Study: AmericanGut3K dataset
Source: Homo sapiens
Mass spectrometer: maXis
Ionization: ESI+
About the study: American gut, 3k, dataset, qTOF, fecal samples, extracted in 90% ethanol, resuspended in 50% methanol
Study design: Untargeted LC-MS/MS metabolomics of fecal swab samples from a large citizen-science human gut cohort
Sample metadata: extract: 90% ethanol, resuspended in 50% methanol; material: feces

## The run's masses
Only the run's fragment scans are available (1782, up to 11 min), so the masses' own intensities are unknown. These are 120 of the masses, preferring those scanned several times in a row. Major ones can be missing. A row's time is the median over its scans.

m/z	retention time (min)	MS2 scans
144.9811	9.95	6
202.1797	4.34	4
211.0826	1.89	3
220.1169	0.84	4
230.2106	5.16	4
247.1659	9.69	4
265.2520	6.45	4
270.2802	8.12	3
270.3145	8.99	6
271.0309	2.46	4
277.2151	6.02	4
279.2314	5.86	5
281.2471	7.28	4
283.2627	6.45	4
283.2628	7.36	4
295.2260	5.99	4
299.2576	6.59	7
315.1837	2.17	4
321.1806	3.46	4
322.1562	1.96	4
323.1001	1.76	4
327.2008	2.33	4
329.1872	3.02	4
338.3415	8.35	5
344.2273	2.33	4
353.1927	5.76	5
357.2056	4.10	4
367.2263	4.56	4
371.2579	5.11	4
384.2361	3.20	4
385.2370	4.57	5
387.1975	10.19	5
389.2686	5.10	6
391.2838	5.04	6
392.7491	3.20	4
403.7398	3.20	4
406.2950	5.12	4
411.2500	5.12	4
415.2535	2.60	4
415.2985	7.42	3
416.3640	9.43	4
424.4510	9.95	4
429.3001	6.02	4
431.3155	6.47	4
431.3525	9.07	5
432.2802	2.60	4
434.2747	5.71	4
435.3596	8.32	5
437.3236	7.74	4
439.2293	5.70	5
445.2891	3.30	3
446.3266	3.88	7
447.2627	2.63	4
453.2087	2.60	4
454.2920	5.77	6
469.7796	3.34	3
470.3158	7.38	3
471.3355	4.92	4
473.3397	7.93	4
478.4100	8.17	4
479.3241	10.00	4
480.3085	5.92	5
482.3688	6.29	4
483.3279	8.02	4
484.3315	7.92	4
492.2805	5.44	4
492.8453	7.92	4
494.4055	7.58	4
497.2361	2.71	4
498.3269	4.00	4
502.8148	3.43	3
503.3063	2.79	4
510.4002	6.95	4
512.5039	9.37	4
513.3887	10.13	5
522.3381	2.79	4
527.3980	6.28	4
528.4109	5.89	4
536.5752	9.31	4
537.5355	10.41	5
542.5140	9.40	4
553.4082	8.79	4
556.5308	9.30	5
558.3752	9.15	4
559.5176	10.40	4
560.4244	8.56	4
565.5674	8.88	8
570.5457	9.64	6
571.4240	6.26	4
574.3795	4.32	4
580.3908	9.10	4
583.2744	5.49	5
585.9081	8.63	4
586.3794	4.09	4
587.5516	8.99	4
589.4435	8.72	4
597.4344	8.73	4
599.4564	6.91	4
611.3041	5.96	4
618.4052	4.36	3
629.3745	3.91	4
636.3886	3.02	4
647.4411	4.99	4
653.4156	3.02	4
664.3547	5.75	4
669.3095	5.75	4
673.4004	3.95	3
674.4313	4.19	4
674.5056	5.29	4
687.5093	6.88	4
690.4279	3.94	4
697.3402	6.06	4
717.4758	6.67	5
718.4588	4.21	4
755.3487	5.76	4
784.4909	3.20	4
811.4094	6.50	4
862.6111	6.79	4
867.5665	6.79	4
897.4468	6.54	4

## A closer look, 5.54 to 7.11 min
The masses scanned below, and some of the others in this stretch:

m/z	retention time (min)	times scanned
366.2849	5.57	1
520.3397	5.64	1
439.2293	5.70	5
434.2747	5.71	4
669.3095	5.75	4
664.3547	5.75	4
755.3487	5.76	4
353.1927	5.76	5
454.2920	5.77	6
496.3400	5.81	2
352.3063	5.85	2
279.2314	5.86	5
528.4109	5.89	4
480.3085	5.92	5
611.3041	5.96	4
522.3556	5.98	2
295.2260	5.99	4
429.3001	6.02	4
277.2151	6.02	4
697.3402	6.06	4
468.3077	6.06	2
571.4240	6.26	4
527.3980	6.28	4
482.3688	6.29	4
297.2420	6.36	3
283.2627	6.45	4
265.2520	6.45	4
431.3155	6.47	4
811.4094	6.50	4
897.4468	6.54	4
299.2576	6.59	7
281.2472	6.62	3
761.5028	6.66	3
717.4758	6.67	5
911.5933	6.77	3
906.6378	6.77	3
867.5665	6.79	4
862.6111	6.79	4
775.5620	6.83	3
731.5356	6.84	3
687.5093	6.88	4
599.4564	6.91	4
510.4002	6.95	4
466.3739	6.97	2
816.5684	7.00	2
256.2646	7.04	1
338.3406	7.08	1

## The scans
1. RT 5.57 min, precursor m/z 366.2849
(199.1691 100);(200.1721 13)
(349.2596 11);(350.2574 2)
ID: Likely formula C18H36O6 ([M+NH4]+, ion C18H40NO6+). Likely class: Fatty Acyls.
Assigned peaks: 199.1691 C12H23O2+
Ranked candidates for C18H36O6 [M+NH4]+: 2-[2-[2-(2-hydroxyethoxy)ethoxy]ethoxy]ethyl decanoate, CCCCCCCCCC(=O)OCCOCCOCCOCCO: 43%; none of these: 57%

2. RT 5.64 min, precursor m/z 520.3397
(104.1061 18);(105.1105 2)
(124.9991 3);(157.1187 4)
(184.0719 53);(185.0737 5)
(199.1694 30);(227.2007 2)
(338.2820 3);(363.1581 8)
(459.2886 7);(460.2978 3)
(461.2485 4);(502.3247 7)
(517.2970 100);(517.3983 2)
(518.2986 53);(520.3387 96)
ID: Lipid: LPC 18:2 (C26H50NO7P, [M+H]+). The chain is known only by its carbons and double bonds.
Assigned peaks: 104.1061 C5H14NO+; 184.0719 C5H15NO4P+; 199.1694 C12H23O2+; 502.3247 C26H49NO6P+ (loss of H2O); 520.3387 C26H51NO7P+ (precursor)

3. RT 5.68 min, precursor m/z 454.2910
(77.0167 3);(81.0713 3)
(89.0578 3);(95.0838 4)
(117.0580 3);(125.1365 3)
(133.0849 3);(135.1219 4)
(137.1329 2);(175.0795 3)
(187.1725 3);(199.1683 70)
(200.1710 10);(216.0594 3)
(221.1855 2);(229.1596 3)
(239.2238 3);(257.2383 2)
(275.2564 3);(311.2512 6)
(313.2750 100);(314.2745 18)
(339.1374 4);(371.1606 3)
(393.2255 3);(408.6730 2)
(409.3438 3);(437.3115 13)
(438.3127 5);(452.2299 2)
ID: [M+H]+ of LPE 16:0, C21H44NO7P (rule-based lipid annotation).
Assigned peaks: 199.1683 C12H23O2+

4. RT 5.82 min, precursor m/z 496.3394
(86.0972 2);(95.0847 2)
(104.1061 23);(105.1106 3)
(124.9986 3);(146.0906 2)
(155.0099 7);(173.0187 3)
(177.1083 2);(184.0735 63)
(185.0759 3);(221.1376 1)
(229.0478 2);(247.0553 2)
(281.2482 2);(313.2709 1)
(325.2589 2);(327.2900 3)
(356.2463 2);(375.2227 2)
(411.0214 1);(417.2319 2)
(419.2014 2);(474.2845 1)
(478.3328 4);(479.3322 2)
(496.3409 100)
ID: LPC 16:0, C24H50NO7P, [M+H]+; lysophosphatidylcholine by its class-specific fragments.
Assigned peaks: 104.1061 C5H14NO+; 124.9986 C2H6O4P+; 155.0099 C3H8O5P+; 184.0735 C5H15NO4P+; 496.3409 C24H51NO7P+ (precursor)

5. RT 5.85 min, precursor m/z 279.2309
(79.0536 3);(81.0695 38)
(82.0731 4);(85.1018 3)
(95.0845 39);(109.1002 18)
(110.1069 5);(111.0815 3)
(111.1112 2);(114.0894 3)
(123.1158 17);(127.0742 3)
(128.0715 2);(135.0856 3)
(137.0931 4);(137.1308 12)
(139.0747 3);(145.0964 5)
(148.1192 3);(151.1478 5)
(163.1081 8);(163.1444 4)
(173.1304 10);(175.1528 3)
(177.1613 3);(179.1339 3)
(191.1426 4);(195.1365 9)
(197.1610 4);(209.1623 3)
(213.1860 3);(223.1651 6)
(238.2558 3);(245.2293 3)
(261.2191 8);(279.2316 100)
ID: Composition C18H31O2+; not identified further.
Assigned peaks: 79.0536 C6H7+; 81.0695 C6H9+; 85.1018 C6H13+; 95.0845 C7H11+; 109.1002 C8H13+; 123.1158 C9H15+; 127.0742 C7H11O2+; 137.1308 C10H17+; 139.0747 C8H11O2+; 151.1478 C11H19+; 191.1426 C13H19O+ (loss of C5H12O); 195.1365 C12H19O2+ (loss of C6H12); 261.2191 C18H29O+ (loss of H2O); 279.2316 C18H31O2+ (precursor)

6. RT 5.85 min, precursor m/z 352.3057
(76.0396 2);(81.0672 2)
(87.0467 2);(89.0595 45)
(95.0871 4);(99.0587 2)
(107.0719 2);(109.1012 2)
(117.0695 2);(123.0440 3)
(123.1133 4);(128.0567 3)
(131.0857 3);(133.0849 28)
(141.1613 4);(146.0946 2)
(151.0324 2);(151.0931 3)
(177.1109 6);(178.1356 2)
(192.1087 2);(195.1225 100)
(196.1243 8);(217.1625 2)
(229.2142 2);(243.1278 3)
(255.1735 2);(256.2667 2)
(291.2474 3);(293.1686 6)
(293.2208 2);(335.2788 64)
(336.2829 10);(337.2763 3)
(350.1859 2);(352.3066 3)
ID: Likely formula C18H38O5 ([M+NH4]+, ion C18H42NO5+). Likely class: Organooxygen compounds.
Assigned peaks: 195.1225 C8H19O5+; 335.2788 C18H39O5+ (loss of NH3); 352.3066 C18H42NO5+ (precursor)
Ranked candidates for C18H38O5 [M+NH4]+: 2-[2-[2-(2-decoxyethoxy)ethoxy]ethoxy]ethanol, CCCCCCCCCCOCCOCCOCCOCCO: 49%; 2-[2-[2-[2-(2-methylnonoxy)ethoxy]ethoxy]ethoxy]ethanol, CCCCCCCC(C)COCCOCCOCCOCCO: 6%; 2-[2-[2-[2-(8-methylnonoxy)ethoxy]ethoxy]ethoxy]ethanol, CC(C)CCCCCCCOCCOCCOCCOCCO: 6%; 2-[2-[2-[2-(2-propylheptoxy)ethoxy]ethoxy]ethoxy]ethanol, CCCCCC(CCC)COCCOCCOCCOCCO: 4%; none of these: 35%

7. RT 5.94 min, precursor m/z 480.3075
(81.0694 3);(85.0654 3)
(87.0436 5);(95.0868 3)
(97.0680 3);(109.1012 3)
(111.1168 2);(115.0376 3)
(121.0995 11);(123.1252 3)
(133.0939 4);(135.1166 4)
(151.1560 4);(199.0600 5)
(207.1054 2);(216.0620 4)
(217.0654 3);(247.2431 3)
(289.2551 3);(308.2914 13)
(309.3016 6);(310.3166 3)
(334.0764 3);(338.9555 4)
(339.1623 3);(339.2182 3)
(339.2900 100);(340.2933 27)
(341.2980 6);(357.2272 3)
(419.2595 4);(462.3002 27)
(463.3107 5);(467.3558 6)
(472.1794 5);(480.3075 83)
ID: lysophosphatidylethanolamine; LPE 18:1; C23H46NO7P; [M+H]+.
Assigned peaks: 87.0436 C4H7O2+; 121.0995 C9H13+; 135.1166 C10H15+; 308.2914 C20H38NO+; 480.3075 C23H47NO7P+ (precursor)

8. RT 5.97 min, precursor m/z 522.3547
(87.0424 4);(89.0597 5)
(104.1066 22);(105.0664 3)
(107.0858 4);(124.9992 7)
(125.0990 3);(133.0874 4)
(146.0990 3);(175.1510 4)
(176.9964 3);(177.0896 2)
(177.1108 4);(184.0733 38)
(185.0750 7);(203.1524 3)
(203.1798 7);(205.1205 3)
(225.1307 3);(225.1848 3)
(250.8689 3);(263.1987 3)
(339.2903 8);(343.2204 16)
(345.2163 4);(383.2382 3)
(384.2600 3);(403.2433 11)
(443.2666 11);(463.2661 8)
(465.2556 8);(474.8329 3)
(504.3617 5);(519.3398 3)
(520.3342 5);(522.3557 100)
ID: Fragments are those of a lysophosphatidylcholine. Mass fits LPC 18:1, C26H52NO7P, as [M+H]+. Double-bond position and branching are not determined.
Assigned peaks: 104.1066 C5H14NO+; 107.0858 C8H11+; 124.9992 C2H6O4P+; 177.0896 C11H13O2+; 184.0733 C5H15NO4P+; 205.1205 C13H17O2+; 225.1848 C14H25O2+; 263.1987 C17H27O2+; 339.2903 C24H37N+•; 345.2163 C18H34O4P+; 522.3557 C26H53NO7P+ (precursor)

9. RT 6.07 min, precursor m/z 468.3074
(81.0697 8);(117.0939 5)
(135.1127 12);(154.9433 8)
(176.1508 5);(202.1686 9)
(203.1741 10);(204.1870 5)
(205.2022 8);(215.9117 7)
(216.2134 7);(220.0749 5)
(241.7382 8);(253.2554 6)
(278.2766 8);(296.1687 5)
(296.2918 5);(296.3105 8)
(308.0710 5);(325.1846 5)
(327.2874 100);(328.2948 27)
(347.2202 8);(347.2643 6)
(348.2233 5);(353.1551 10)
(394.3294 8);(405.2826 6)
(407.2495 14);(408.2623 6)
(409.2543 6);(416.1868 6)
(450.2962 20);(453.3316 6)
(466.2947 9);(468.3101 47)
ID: Lipid: LPE 17:0 (C22H46NO7P, [M+H]+). The spectrum gives chain length, not branching or attachment site.
Assigned peaks: 81.0697 C6H9+; 296.2918 C19H38NO+; 327.2874 C20H39O3+; 450.2962 C22H45NO6P+ (loss of H2O); 468.3101 C22H47NO7P+ (precursor)

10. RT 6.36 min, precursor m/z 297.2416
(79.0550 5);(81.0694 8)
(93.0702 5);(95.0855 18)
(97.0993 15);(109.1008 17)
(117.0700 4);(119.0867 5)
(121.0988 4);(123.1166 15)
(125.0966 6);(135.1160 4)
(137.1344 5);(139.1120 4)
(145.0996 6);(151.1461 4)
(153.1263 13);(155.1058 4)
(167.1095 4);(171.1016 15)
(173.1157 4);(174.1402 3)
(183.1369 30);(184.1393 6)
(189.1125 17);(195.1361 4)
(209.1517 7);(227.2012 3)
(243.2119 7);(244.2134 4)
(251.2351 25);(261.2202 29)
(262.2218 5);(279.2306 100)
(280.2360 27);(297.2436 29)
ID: Likely formula C18H32O3 ([M+H]+, ion C18H33O3+).
Assigned peaks: 81.0694 C6H9+; 93.0702 C7H9+; 95.0855 C7H11+; 109.1008 C8H13+; 123.1166 C9H15+; 145.0996 C11H13+; 153.1263 C10H17O+; 171.1016 C9H15O3+; 183.1369 C11H19O2+; 209.1517 C13H21O2+ (loss of C5H12O); 251.2351 C17H31O+ (loss of CH2O2); 261.2202 C18H29O+ (loss of 2 H2O); 279.2306 C18H31O2+ (loss of H2O); 297.2436 C18H33O3+ (precursor)

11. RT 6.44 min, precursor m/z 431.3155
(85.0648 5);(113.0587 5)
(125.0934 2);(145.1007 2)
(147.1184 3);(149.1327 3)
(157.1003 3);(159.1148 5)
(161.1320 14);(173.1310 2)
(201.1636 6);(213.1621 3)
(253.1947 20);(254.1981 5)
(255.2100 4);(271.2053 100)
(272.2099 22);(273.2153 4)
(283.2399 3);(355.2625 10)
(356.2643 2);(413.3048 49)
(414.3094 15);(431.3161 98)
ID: Composition C27H43O4+; not identified further. Likely class: Steroids and steroid derivatives.
Assigned peaks: 85.0648 C5H9O+; 113.0587 C6H9O2+; 161.1320 C12H17+; 201.1636 C15H21+; 253.1947 C19H25+; 255.2100 C19H27+; 271.2053 C19H27O+; 355.2625 C24H35O2+ (loss of C3H8O2); 413.3048 C27H41O3+ (loss of H2O); 431.3161 C27H43O4+ (precursor)

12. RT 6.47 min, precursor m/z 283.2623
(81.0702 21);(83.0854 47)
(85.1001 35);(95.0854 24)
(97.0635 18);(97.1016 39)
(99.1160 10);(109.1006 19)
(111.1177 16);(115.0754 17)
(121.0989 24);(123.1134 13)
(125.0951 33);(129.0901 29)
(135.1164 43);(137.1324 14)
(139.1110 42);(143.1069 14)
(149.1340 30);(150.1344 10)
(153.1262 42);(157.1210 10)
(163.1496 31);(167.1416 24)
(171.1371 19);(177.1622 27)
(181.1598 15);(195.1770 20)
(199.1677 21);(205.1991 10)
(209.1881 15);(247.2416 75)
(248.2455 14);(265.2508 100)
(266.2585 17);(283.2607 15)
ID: Composition C18H35O2+; not identified further.
Assigned peaks: 81.0702 C6H9+; 83.0854 C6H11+; 85.1001 C6H13+; 95.0854 C7H11+; 97.0635 C6H9O+; 97.1016 C7H13+; 99.1160 C7H15+; 109.1006 C8H13+; 115.0754 C6H11O2+; 125.0951 C8H13O+; 129.0901 C7H13O2+; 135.1164 C10H15+; 137.1324 C10H17+; 139.1110 C9H15O+; 143.1069 C8H15O2+; 153.1262 C10H17O+; 157.1210 C9H17O2+; 167.1416 C11H19O+; 171.1371 C10H19O2+; 199.1677 C12H23O2+ (loss of C6H12); 209.1881 C14H25O+ (loss of C4H10O); 247.2416 C18H31+ (loss of 2 H2O); 265.2508 C18H33O+ (loss of H2O); 283.2607 C18H35O2+ (precursor)

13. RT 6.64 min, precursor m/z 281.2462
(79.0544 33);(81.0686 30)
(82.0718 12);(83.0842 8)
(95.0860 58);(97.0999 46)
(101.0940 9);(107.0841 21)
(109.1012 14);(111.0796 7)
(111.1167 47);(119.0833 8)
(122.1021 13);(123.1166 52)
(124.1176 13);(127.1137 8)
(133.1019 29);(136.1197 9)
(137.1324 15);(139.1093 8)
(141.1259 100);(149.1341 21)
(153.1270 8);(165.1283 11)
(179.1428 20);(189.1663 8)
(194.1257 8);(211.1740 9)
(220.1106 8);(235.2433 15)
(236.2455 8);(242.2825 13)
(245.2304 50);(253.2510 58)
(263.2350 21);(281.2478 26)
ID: Composition C18H33O2+; not identified further.
Assigned peaks: 79.0544 C6H7+; 81.0686 C6H9+; 83.0842 C6H11+; 95.0860 C7H11+; 97.0999 C7H13+; 107.0841 C8H11+; 109.1012 C8H13+; 111.0796 C7H11O+; 111.1167 C8H15+; 123.1166 C9H15+; 137.1324 C10H17+; 141.1259 C9H17O+; 153.1270 C10H17O+; 179.1428 C12H19O+; 253.2510 C17H33O+ (loss of CO); 263.2350 C18H31O+ (loss of H2O); 281.2478 C18H33O2+ (precursor)

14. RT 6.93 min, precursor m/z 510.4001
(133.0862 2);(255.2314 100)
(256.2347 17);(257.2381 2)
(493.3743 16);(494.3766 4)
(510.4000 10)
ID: Tentatively CCCCCCCCCCCCCC(=O)OCCOCCOCCOCCOCCOCCO or a related isomer (C26H52O8, [M+NH4]+). Likely class: Fatty Acyls.
Assigned peaks: 255.2314 C16H31O2+; 510.4000 C26H56NO8+ (precursor)

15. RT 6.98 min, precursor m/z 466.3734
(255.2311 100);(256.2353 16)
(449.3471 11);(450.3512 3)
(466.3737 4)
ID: Tentatively CCCCCCCCCCCCCC(=O)OCCOCCOCCOCCOCCO or a related isomer (C24H48O7, [M+NH4]+). Likely class: Fatty Acyls.
Assigned peaks: 255.2311 C16H31O2+; 449.3471 C24H49O7+ (loss of NH3); 466.3737 C24H52NO7+ (precursor)

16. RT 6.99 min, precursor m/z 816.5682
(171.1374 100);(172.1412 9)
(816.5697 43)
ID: Tentative composition C40H82NO15+.
Assigned peaks: 171.1374 C10H19O2+; 816.5697 C40H82NO15+ (precursor)

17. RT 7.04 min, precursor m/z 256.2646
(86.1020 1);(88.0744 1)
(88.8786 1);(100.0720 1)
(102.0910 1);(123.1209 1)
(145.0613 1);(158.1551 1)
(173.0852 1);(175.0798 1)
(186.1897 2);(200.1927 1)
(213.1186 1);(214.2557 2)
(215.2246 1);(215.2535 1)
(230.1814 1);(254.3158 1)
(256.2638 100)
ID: Composition C16H34NO+; not identified further. A better scan would help confirm this.

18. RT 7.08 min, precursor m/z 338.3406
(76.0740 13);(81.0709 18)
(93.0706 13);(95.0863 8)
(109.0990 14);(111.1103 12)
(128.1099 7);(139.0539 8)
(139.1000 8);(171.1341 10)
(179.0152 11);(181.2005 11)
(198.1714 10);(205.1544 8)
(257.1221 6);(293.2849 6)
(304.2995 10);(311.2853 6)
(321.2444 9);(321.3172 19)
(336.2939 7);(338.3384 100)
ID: Composition C22H44NO+; not identified further. A better scan would help confirm this.

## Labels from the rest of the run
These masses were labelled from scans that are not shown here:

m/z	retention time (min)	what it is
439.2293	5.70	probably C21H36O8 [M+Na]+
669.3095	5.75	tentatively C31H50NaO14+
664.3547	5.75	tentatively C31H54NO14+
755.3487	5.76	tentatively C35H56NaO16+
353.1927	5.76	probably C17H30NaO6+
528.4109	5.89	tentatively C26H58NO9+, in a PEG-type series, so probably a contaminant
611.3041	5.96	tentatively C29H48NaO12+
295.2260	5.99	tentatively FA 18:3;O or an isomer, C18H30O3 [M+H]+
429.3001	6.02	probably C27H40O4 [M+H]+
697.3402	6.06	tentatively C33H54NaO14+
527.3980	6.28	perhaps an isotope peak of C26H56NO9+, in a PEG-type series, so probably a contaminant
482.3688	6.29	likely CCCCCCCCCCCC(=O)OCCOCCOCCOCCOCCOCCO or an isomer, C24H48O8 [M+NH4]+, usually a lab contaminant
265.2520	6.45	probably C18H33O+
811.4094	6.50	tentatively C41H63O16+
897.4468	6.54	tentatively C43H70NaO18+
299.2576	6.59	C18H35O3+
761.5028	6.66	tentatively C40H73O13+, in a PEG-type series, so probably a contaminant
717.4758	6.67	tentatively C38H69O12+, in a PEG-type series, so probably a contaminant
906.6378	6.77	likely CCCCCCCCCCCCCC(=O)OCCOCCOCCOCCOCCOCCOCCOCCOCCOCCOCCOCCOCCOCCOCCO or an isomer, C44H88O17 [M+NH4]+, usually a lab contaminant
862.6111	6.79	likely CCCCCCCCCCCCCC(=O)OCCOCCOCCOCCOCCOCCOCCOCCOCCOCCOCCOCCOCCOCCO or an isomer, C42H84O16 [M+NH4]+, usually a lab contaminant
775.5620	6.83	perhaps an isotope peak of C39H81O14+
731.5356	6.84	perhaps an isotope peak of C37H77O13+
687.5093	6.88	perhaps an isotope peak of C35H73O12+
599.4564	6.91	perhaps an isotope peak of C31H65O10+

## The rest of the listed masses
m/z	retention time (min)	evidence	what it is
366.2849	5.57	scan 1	probably C18H36O6 [M+NH4]+
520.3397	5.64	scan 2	LPC 18:2, C26H50NO7P [M+H]+
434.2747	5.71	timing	probably [M+NH4]+ of the molecule that gives 439.2293 (C21H36O8)
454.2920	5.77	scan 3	LPE 16:0, C21H44NO7P [M+H]+
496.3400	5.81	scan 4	LPC 16:0, C24H50NO7P [M+H]+
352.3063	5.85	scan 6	probably C18H38O5 [M+NH4]+, in a PEG-type series, so probably a contaminant
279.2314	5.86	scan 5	C18H31O2+
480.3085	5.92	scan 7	LPE 18:1, C23H46NO7P [M+H]+
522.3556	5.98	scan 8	LPC 18:1, C26H52NO7P [M+H]+
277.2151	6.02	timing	probably [M+H-H2O]+ of the molecule that gives 295.2260 (tentatively FA 18:3;O or an isomer)
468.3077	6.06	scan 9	LPE 17:0, C22H46NO7P [M+H]+
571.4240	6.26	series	probably a PEG-type polymer or detergent, one of a series with steps of C2H4O
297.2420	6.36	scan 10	probably C18H32O3 [M+H]+
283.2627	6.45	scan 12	C18H35O2+
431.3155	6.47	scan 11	C27H43O4+
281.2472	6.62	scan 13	C18H33O2+
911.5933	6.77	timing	probably [M+Na]+ of the molecule that gives 906.6378 (C44H88O17), usually a lab contaminant
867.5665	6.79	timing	probably [M+Na]+ of the molecule that gives 862.6111 (C42H84O16), usually a lab contaminant
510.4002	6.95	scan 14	tentatively CCCCCCCCCCCCCC(=O)OCCOCCOCCOCCOCCOCCO or an isomer, C26H52O8 [M+NH4]+, usually a lab contaminant
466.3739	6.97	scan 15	tentatively CCCCCCCCCCCCCC(=O)OCCOCCOCCOCCOCCO or an isomer, C24H48O7 [M+NH4]+, usually a lab contaminant
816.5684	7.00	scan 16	tentatively C40H82NO15+
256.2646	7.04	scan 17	probably C16H34NO+
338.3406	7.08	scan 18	probably C22H44NO+

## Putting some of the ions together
- At 5.70 min, 2 masses probably come from one molecule, C21H36O8: 439.2293 [M+Na]+ and 434.2747 [M+NH4]+.
- At 5.99 min, 2 masses probably come from one molecule, tentatively FA 18:3;O or an isomer (C18H30O3): 295.2260 [M+H]+ and 277.2151 [M+H-H2O]+.
- At 6.77 min, 2 masses probably come from one molecule, likely CCCCCCCCCCCCCC(=O)OCCOCCOCCOCCOCCOCCOCCOCCOCCOCCOCCOCCOCCOCCOCCO or an isomer (C44H88O17), usually a lab contaminant: 906.6378 [M+NH4]+ and 911.5933 [M+Na]+.
- At 6.79 min, 2 masses probably come from one molecule, likely CCCCCCCCCCCCCC(=O)OCCOCCOCCOCCOCCOCCOCCOCCOCCOCCOCCOCCOCCOCCO or an isomer (C42H84O16), usually a lab contaminant: 862.6111 [M+NH4]+ and 867.5665 [M+Na]+.